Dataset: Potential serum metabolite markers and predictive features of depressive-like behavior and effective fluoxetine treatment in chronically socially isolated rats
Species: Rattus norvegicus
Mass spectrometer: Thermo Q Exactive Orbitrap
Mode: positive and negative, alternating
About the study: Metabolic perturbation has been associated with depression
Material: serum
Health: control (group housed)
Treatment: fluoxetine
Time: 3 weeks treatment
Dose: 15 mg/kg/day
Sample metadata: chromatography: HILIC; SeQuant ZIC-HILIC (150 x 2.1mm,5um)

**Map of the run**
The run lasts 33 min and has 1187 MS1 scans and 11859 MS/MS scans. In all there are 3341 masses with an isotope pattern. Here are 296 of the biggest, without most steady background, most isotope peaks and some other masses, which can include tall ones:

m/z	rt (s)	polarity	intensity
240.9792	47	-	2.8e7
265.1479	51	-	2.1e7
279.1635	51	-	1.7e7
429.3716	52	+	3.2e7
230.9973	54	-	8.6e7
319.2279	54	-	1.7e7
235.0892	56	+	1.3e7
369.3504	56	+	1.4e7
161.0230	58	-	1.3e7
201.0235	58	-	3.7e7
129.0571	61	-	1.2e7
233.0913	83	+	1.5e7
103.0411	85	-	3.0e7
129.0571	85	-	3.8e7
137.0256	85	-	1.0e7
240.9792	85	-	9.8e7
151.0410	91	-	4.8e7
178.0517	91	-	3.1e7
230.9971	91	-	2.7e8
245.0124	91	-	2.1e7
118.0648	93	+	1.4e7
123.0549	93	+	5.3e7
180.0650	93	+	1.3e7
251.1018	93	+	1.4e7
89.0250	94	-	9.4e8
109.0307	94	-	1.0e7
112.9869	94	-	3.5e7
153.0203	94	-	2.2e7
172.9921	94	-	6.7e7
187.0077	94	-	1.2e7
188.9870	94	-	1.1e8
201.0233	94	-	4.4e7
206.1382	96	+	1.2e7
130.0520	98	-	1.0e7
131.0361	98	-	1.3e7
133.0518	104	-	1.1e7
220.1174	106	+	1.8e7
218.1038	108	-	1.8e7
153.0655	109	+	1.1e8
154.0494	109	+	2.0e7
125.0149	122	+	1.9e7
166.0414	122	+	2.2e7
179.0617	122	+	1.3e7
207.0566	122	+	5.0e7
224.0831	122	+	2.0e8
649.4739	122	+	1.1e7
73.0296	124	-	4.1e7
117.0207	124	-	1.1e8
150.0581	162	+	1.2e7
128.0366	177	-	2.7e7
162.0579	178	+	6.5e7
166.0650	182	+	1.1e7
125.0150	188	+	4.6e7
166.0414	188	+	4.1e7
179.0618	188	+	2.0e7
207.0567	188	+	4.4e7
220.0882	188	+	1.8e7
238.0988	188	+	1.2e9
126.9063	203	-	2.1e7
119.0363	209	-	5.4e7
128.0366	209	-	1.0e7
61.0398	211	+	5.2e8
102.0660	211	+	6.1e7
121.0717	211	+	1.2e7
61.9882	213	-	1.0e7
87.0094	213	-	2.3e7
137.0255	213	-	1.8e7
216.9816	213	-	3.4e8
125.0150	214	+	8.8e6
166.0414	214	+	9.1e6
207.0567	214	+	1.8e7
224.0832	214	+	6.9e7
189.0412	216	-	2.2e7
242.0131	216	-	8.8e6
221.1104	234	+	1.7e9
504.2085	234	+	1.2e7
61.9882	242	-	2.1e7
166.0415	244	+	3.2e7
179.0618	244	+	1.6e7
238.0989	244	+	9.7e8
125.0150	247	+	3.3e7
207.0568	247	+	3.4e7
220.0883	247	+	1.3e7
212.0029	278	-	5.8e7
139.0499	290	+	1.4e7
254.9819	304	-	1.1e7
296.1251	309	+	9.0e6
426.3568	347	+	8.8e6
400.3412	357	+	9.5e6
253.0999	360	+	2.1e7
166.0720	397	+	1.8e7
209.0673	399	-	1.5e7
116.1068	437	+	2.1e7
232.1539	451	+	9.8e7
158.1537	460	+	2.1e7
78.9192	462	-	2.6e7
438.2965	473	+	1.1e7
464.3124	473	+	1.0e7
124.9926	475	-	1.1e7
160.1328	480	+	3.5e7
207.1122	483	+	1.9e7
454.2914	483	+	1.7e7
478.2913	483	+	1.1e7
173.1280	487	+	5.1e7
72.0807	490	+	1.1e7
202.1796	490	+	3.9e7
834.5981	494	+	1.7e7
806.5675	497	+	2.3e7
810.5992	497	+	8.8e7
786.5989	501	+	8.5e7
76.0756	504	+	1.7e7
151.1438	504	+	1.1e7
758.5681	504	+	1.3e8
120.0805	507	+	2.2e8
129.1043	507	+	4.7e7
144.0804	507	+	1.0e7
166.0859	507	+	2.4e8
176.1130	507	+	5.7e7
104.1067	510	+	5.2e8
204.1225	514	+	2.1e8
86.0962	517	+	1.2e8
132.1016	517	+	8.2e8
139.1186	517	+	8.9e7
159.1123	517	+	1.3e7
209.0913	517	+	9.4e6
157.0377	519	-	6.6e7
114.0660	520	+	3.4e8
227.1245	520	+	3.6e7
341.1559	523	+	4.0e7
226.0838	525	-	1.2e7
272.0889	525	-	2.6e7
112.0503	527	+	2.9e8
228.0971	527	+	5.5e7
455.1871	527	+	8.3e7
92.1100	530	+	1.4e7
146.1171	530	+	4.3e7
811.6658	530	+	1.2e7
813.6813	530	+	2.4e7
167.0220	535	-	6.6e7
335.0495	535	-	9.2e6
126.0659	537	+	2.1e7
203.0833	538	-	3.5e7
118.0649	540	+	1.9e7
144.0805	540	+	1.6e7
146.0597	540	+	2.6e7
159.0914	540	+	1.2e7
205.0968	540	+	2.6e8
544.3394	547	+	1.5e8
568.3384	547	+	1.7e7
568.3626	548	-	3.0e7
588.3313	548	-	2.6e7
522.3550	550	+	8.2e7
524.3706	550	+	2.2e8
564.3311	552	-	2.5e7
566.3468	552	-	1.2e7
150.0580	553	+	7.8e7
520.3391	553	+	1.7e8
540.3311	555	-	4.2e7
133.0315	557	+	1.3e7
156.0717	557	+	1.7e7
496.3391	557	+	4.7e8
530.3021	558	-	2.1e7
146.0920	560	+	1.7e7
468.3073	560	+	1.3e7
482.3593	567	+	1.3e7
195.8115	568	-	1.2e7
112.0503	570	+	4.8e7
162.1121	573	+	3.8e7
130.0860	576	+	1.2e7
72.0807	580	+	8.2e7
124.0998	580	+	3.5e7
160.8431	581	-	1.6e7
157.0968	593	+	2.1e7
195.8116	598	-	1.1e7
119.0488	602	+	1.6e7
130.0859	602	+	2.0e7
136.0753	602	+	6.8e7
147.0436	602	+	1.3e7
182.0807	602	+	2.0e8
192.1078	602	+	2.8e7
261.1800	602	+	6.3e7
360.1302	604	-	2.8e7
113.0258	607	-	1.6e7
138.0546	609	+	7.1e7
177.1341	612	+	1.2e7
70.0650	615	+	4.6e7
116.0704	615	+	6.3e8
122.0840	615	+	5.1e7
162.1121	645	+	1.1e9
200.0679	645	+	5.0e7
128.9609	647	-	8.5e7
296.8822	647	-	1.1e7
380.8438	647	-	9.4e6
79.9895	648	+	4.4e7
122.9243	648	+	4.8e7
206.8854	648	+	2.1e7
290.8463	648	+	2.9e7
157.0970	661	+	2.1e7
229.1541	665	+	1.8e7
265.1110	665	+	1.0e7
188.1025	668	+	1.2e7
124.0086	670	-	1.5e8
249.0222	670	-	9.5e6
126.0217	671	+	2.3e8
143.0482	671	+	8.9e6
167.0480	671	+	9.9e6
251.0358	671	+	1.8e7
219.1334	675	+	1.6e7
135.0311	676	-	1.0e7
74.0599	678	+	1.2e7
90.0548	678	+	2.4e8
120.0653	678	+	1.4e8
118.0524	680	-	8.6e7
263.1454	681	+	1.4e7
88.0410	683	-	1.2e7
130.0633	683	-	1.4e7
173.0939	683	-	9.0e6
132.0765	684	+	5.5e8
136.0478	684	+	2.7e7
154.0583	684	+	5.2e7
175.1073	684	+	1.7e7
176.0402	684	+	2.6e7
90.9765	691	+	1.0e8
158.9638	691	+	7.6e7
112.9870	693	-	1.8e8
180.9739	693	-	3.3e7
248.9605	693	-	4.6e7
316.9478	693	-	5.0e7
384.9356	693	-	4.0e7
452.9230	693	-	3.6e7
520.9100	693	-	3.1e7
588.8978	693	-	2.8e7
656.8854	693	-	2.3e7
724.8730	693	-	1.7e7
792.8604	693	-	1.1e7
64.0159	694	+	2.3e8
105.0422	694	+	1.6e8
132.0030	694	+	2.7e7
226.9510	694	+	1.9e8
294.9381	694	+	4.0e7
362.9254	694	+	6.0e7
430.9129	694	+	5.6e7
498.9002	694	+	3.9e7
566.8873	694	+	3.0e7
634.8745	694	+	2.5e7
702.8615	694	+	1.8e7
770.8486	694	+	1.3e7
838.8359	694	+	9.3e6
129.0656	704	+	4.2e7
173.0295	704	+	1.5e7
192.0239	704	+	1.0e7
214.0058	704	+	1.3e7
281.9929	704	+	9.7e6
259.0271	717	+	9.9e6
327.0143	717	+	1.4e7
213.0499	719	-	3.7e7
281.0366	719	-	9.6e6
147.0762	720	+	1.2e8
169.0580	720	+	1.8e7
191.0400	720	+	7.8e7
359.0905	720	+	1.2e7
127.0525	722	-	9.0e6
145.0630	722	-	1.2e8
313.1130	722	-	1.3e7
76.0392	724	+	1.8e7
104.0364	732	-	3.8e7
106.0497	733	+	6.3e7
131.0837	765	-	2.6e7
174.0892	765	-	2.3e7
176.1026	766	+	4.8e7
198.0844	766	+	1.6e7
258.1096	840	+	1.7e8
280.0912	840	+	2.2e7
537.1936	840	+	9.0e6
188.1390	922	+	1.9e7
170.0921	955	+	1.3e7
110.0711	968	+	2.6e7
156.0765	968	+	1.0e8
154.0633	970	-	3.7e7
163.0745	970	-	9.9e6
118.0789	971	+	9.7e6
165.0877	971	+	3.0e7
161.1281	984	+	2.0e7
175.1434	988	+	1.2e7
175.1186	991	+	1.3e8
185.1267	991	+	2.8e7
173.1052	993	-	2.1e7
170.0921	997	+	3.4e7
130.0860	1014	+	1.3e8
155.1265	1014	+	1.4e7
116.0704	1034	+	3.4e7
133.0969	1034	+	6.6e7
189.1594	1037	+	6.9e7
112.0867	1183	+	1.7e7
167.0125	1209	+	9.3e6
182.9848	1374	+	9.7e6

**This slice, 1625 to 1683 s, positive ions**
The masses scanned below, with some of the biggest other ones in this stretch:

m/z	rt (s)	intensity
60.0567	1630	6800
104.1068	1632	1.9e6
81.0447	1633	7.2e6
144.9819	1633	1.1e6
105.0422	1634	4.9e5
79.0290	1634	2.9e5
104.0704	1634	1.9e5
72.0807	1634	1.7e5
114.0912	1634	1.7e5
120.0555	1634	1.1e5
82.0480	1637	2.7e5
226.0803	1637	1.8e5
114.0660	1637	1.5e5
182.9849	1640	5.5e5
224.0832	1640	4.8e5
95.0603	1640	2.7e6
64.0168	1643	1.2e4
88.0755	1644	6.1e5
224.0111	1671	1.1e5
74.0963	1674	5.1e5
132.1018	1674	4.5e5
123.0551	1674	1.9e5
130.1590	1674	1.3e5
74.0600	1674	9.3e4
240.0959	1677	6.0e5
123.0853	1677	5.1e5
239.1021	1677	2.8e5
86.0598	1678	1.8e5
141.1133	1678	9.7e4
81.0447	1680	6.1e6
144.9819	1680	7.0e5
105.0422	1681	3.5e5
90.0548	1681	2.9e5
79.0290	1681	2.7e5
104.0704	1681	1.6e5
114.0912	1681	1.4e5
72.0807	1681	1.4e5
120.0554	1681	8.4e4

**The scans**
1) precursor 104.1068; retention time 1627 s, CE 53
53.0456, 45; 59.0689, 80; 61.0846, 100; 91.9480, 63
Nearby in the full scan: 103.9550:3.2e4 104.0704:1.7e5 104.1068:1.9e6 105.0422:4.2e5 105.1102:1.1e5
The ion is C5H14NO+. This scan alone may not settle the call. Some main peaks are unassigned, so the spectrum may be mixed.

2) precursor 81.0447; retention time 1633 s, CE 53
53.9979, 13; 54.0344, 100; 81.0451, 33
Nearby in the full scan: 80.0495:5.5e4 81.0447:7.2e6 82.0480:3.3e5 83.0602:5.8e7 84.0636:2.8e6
Best ion formula, uncertain: C4H5N2+.
Peak assignments:
  81.0451 C4H5N2+ (precursor)
  54.0344 C3H4N+ loss of HCN
Chance of each structure for C4H4N2 [M+H]+:
  Pyrimidine, c1cncnc1: 0.37
  Pyrazine, c1cnccn1: 0.12
  Pyridazine, c1ccnnc1: 0.04
  none of these: 0.47

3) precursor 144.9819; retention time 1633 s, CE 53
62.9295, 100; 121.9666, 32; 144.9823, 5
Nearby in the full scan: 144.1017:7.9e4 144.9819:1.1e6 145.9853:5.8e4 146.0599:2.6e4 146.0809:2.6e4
Reads as inorganic or metal-containing ion. This scan alone may not settle the call.

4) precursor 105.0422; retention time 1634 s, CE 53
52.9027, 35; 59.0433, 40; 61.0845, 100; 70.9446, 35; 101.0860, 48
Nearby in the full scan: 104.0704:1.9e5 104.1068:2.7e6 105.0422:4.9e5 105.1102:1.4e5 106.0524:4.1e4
Best ion formula, uncertain: C4H6N2Na+. Another ion of the same compound would help confirm this. Some main peaks are unassigned, so the spectrum may be mixed.

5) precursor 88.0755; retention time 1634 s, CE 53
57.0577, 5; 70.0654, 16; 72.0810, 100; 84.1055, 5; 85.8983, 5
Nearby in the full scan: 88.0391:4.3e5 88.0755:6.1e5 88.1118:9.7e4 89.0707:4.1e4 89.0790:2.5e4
C4H10NO+; most likely C4H9NO as [M+H]+. No structure assigned.

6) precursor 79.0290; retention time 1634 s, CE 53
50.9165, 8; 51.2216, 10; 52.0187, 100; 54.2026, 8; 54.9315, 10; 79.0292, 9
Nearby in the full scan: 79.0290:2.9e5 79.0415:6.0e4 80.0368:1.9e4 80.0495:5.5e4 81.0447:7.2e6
C4H3N2+; most likely C4H2N2 as [M+H]+. No structure assigned.
Peak assignments:
  79.0292 C4H3N2+ (precursor)
  52.0187 C3H2N+ loss of HCN

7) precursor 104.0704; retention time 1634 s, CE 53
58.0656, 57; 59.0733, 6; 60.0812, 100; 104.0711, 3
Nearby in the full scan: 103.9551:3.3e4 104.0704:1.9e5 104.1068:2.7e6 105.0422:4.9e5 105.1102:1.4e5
C4H10NO2+; most likely C4H9NO2 as [M+H]+. No structure assigned. The spectrum may be mixed.
Peak assignments:
  104.0711 C4H10NO2+ (precursor)
  60.0812 C3H10N+ loss of CO2
  58.0656 C3H8N+ loss of CH2O2

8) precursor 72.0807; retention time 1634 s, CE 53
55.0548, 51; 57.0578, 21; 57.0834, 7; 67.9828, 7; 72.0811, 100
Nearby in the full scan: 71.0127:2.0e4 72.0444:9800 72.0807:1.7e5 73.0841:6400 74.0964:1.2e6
C4H10N+; most likely C4H9N as [M+H]+. No structure assigned.
Peak assignments:
  72.0811 C4H10N+ (precursor)
  55.0548 C4H7+ loss of NH3
Chance of each structure for C4H9N [M+H]+:
  Pyrrolidine, C1CCNC1: 0.14
  none of these: 0.86

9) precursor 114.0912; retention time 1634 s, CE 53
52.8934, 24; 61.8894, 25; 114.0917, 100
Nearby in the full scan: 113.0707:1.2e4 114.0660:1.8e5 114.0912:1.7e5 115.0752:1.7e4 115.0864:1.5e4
Best ion formula, uncertain: C6H12NO+. This scan alone may not settle the call. The spectrum may be mixed.

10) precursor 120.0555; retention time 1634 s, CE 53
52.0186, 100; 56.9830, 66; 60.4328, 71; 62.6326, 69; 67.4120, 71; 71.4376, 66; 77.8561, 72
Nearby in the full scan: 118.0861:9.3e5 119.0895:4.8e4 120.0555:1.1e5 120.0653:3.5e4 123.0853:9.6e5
The ion is C6H6N3+. This scan alone may not settle the call. Some main peaks are unassigned, so the spectrum may be mixed.

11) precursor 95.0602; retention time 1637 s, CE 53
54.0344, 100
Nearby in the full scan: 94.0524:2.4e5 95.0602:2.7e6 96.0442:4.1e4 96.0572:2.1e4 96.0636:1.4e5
The ion is C5H7N2+.
Peak assignments:
  54.0344 C3H4N+ loss of C2H3N

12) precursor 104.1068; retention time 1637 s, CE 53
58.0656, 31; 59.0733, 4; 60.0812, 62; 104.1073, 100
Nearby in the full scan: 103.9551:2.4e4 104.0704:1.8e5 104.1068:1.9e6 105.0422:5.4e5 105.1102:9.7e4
Tentatively Choline, C[N+](C)(C)CCO (C5H14NO, [M]+).
Peak assignments:
  104.1073 C5H14NO+ (precursor)
  60.0812 C3H10N+ loss of C2H4O
  58.0656 C3H8N+ loss of C2H6O
Chance of each structure for C5H14NO [M]+:
  Choline, C[N+](C)(C)CCO: 0.67
  none of these: 0.33

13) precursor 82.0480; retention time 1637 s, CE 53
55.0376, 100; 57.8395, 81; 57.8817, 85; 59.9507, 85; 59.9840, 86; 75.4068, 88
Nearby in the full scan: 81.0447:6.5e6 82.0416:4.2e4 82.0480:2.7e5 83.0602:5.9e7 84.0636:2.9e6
The ion is C4H5N2+. The selected precursor is its M+1 isotope peak.

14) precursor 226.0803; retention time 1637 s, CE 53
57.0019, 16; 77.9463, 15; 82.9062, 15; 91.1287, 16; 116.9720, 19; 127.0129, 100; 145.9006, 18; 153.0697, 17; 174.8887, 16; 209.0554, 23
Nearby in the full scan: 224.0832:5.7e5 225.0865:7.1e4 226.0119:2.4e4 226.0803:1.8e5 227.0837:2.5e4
The ion is C12H15ClNO+. The selected precursor is its M+2 isotope peak.

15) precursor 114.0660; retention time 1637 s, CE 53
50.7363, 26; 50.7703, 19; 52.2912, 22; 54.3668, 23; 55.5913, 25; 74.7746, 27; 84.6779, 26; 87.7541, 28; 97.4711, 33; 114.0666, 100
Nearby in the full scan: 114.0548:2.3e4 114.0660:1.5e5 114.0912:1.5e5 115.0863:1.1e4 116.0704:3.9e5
Best ion formula, uncertain: C4H8N3O+. This scan alone may not settle the call. The spectrum may be mixed.

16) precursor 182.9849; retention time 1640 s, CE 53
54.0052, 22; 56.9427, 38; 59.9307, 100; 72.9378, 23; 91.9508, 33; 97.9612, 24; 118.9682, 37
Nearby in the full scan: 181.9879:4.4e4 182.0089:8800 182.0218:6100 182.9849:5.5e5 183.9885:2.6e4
Reads as inorganic or metal-containing ion.

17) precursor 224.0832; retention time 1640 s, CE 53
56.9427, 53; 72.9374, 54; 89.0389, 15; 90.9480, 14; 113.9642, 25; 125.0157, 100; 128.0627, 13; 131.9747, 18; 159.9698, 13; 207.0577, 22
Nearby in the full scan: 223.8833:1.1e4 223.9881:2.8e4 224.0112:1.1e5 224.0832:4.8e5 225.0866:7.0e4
The ion is C12H15ClNO+. Some main peaks are unassigned, so the spectrum may be mixed.

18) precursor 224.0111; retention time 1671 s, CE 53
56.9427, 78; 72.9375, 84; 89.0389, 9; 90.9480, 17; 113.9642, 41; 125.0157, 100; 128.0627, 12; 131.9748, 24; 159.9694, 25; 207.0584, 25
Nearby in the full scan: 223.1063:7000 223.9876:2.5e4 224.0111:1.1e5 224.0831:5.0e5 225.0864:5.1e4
No confident formula. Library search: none. The spectrum may be mixed.

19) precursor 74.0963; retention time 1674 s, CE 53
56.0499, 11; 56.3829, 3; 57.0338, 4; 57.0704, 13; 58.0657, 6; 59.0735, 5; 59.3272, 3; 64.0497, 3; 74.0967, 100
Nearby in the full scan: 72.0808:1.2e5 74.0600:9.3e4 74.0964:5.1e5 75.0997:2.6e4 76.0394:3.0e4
Tentatively N-Butylamine, CCCCN (C4H11N, [M+H]+).

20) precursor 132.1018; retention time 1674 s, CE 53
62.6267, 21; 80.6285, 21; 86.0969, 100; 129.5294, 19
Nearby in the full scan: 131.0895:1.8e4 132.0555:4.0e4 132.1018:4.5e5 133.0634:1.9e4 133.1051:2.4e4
C6H14NO2+; most likely C6H13NO2 as [M+H]+. No structure assigned. Likely class: Carboxylic acids and derivatives. This scan alone may not settle the call.
Peak assignments:
  86.0969 C5H12N+ loss of CH2O2
Chance of each structure for C6H13NO2 [M+H]+:
  Isoleucine, CCC(C)C(N)C(=O)O: 0.20
  Norleucine, CCCCC(N)C(=O)O: 0.06
  none of these: 0.74

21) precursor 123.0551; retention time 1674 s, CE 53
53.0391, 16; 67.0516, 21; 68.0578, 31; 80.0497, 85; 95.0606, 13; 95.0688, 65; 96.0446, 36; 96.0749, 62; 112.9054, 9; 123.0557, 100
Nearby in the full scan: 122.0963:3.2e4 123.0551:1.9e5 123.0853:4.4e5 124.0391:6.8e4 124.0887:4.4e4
[M+H]+ of C6H6N2O: Nicotinamide, NC(=O)c1cccnc1. The spectrum may be mixed.

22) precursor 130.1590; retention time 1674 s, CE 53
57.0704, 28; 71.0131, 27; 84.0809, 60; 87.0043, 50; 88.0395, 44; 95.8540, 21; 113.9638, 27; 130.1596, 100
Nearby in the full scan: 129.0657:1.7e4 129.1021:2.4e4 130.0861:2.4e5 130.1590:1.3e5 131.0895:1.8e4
Best ion formula, uncertain: C8H20N+. This scan alone may not settle the call. Some main peaks are unassigned, so the spectrum may be mixed. The spectrum may be mixed.

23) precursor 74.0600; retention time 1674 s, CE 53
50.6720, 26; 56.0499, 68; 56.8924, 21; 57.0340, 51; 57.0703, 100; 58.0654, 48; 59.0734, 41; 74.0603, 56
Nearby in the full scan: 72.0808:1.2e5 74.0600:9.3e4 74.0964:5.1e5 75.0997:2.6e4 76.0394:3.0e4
The ion is C3H8NO+. This scan alone may not settle the call. The spectrum may be mixed.

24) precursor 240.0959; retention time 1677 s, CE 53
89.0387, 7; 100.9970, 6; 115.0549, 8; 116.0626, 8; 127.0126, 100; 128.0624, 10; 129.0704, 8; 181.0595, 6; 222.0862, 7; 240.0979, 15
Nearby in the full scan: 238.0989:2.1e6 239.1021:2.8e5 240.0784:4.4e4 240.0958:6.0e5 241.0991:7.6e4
The ion is C13H17ClNO+. The selected precursor is its M+2 isotope peak.

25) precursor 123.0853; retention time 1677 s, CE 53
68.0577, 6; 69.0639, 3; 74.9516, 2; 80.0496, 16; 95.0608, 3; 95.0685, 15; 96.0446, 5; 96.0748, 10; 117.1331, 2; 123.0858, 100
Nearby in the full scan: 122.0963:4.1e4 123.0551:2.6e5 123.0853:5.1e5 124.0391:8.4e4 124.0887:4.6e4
Losses from the precursor: HCN to 96.0748. No confident formula. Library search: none.

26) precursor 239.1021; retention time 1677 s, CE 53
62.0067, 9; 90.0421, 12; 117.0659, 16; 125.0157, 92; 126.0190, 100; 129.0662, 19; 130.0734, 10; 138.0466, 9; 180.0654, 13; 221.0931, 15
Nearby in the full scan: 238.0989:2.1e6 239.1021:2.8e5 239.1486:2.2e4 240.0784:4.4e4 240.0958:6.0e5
The ion is C13H17ClNO+. The selected precursor is its M+1 isotope peak.

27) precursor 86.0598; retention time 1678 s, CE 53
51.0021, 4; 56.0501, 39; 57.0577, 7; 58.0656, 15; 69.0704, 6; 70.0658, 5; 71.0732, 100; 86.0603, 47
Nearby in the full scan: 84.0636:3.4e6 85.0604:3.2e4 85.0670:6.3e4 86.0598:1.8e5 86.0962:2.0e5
C4H8NO+; most likely C4H7NO as [M+H]+. No structure assigned. The spectrum may be mixed.

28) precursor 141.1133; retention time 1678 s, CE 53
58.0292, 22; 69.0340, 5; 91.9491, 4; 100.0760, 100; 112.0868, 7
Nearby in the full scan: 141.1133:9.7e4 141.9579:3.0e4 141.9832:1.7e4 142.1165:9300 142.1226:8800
Best ion formula, uncertain: C6H13N4+. Some main peaks are unassigned, so the spectrum may be mixed.

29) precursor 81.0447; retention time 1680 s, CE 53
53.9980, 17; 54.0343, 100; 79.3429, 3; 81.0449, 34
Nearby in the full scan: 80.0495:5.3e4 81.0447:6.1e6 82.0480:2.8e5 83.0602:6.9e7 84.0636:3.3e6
C4H5N2+; most likely C4H4N2 as [M+H]+. No structure assigned.
Peak assignments:
  81.0449 C4H5N2+ (precursor)
  54.0343 C3H4N+ loss of HCN
Chance of each structure for C4H4N2 [M+H]+:
  Pyrimidine, c1cncnc1: 0.29
  Pyridazine, c1ccnnc1: 0.07
  Pyrazine, c1cnccn1: 0.07
  none of these: 0.57

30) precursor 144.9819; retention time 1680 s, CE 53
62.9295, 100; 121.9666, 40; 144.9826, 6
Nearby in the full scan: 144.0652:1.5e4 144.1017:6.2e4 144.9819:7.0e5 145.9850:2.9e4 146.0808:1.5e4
Reads as inorganic or metal-containing ion.

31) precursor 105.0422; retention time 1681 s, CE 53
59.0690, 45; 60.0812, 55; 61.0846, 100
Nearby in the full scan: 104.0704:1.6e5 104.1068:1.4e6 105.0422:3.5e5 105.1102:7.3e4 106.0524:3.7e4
Best ion formula, uncertain: C4H6N2Na+. Another ion of the same compound would help confirm this.

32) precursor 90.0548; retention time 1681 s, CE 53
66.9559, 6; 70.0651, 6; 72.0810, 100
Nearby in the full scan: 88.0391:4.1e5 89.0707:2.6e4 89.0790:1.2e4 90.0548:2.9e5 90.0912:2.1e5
The ion is C3H8NO2+. Some main peaks are unassigned, so the spectrum may be mixed.

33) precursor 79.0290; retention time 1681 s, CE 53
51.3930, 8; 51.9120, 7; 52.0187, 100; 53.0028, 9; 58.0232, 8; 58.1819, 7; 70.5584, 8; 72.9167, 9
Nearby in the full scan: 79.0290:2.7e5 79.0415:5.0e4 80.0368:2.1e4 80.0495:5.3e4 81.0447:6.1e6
C4H3N2+; most likely C4H2N2 as [M+H]+. No structure assigned.
Peak assignments:
  52.0187 C3H2N+ loss of HCN
Chance of each structure:
  fumaronitrile, N#CC=CC#N as [M+H]+: 0.17
  1H-pyrimidin-6-one, O=c1ccnc[nH]1 as [M+H-H2O]+: 0.04
  none of these: 0.79

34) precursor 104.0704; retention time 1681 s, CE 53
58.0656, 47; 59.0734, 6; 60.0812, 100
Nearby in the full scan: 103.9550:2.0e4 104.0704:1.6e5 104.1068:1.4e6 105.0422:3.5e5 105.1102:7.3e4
C4H10NO2+; most likely C4H9NO2 as [M+H]+. No structure assigned. The spectrum may be mixed.
Peak assignments:
  60.0812 C3H10N+ loss of CO2
  58.0656 C3H8N+ loss of CH2O2

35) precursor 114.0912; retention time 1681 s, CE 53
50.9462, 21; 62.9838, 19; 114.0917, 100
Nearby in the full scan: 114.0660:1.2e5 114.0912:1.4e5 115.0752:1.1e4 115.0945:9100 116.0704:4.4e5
Best ion formula, uncertain: C6H12NO+. This scan alone may not settle the call.

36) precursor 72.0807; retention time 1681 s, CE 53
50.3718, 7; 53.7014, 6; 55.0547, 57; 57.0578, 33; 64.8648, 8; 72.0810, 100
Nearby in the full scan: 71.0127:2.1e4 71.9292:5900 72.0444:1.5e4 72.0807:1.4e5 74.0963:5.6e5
C4H10N+; most likely C4H9N as [M+H]+. No structure assigned. This scan alone may not settle the call.
Peak assignments:
  72.0810 C4H10N+ (precursor)
  55.0547 C4H7+ loss of NH3
Chance of each structure:
  Pyrrolidine, C1CCNC1 as [M+H]+: 0.38
  1-amino-2-methylpropan-2-ol, CC(C)(O)CN as [M+H-H2O]+: 0.05
  none of these: 0.57

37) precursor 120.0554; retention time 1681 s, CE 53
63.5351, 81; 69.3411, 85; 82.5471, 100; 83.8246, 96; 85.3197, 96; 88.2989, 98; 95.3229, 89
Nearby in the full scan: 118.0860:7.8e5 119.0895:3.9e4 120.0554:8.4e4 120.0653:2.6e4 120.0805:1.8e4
Best ion formula, uncertain: C6H6N3+. This scan alone may not settle the call. Some main peaks are unassigned, so the spectrum may be mixed.

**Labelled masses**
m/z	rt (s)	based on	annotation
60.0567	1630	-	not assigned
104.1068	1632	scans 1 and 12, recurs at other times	tentatively Choline, C5H14NO [M]+ (perhaps background, or a peak's tail)
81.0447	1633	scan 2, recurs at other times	tentatively C4H5N2+ (perhaps background, or a peak's tail)
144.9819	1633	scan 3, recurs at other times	probably an inorganic or metal-containing ion (perhaps background, or a peak's tail)
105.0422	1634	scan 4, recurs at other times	tentatively C4H6N2Na+ (the spectrum may be mixed) (perhaps background, or a peak's tail)
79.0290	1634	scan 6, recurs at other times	probably C4H2N2 [M+H]+ (perhaps background, or a peak's tail)
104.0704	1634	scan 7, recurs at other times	probably C4H9NO2 [M+H]+ (the spectrum may be mixed) (perhaps background, or a peak's tail)
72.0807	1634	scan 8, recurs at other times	probably C4H9N [M+H]+ (perhaps background, or a peak's tail)
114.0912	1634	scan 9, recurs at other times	tentatively C6H12NO+ (the spectrum may be mixed) (perhaps background, or a peak's tail)
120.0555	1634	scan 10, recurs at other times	probably C6H6N3+ (the spectrum may be mixed) (perhaps background, or a peak's tail)
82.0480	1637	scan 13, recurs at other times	perhaps an isotope peak of C4H5N2+ (perhaps background, or a peak's tail)
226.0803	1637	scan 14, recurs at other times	perhaps an isotope peak of C12H15ClNO+ (perhaps background, or a peak's tail)
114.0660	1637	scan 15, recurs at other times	tentatively C4H8N3O+ (the spectrum may be mixed) (perhaps background, or a peak's tail)
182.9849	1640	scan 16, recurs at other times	probably an inorganic or metal-containing ion (perhaps background, or a peak's tail)
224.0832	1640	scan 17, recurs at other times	probably C12H15ClNO+ (the spectrum may be mixed) (perhaps background, or a peak's tail)
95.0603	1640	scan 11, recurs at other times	C5H7N2+ (perhaps background, or a peak's tail)
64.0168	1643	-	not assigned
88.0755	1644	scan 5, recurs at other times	probably C4H9NO [M+H]+ (perhaps background, or a peak's tail)
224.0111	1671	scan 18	not assigned
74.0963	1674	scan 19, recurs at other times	tentatively N-Butylamine, C4H11N [M+H]+ (perhaps background, or a peak's tail)
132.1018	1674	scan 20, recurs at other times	probably C6H13NO2 [M+H]+ (perhaps background, or a peak's tail)
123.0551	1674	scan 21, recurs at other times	likely Nicotinamide, C6H6N2O [M+H]+ (the spectrum may be mixed) (perhaps background, or a peak's tail)
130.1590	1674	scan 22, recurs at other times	tentatively C8H20N+ (the spectrum may be mixed) (perhaps background, or a peak's tail)
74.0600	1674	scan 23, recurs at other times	probably C3H8NO+ (the spectrum may be mixed) (perhaps background, or a peak's tail)
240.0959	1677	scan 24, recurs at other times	perhaps an isotope peak of C13H17ClNO+ (perhaps background, or a peak's tail)
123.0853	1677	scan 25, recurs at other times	not assigned (perhaps background, or a peak's tail)
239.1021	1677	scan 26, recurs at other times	perhaps an isotope peak of C13H17ClNO+ (perhaps background, or a peak's tail)
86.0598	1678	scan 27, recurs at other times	probably C4H7NO [M+H]+ (the spectrum may be mixed) (perhaps background, or a peak's tail)
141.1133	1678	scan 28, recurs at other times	tentatively C6H13N4+ (the spectrum may be mixed) (perhaps background, or a peak's tail)
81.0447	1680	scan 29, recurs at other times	probably C4H4N2 [M+H]+ (perhaps background, or a peak's tail)
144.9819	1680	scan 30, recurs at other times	probably an inorganic or metal-containing ion (perhaps background, or a peak's tail)
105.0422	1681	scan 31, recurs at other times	tentatively C4H6N2Na+ (perhaps background, or a peak's tail)
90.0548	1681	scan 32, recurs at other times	probably C3H8NO2+ (the spectrum may be mixed) (perhaps background, or a peak's tail)
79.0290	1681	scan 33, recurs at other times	probably C4H2N2 [M+H]+ (perhaps background, or a peak's tail)
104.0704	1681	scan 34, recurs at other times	probably C4H9NO2 [M+H]+ (the spectrum may be mixed) (perhaps background, or a peak's tail)
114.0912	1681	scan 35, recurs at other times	tentatively C6H12NO+ (perhaps background, or a peak's tail)
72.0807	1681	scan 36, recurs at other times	probably C4H9N [M+H]+ (perhaps background, or a peak's tail)
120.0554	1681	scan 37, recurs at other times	tentatively C6H6N3+ (the spectrum may be mixed) (perhaps background, or a peak's tail)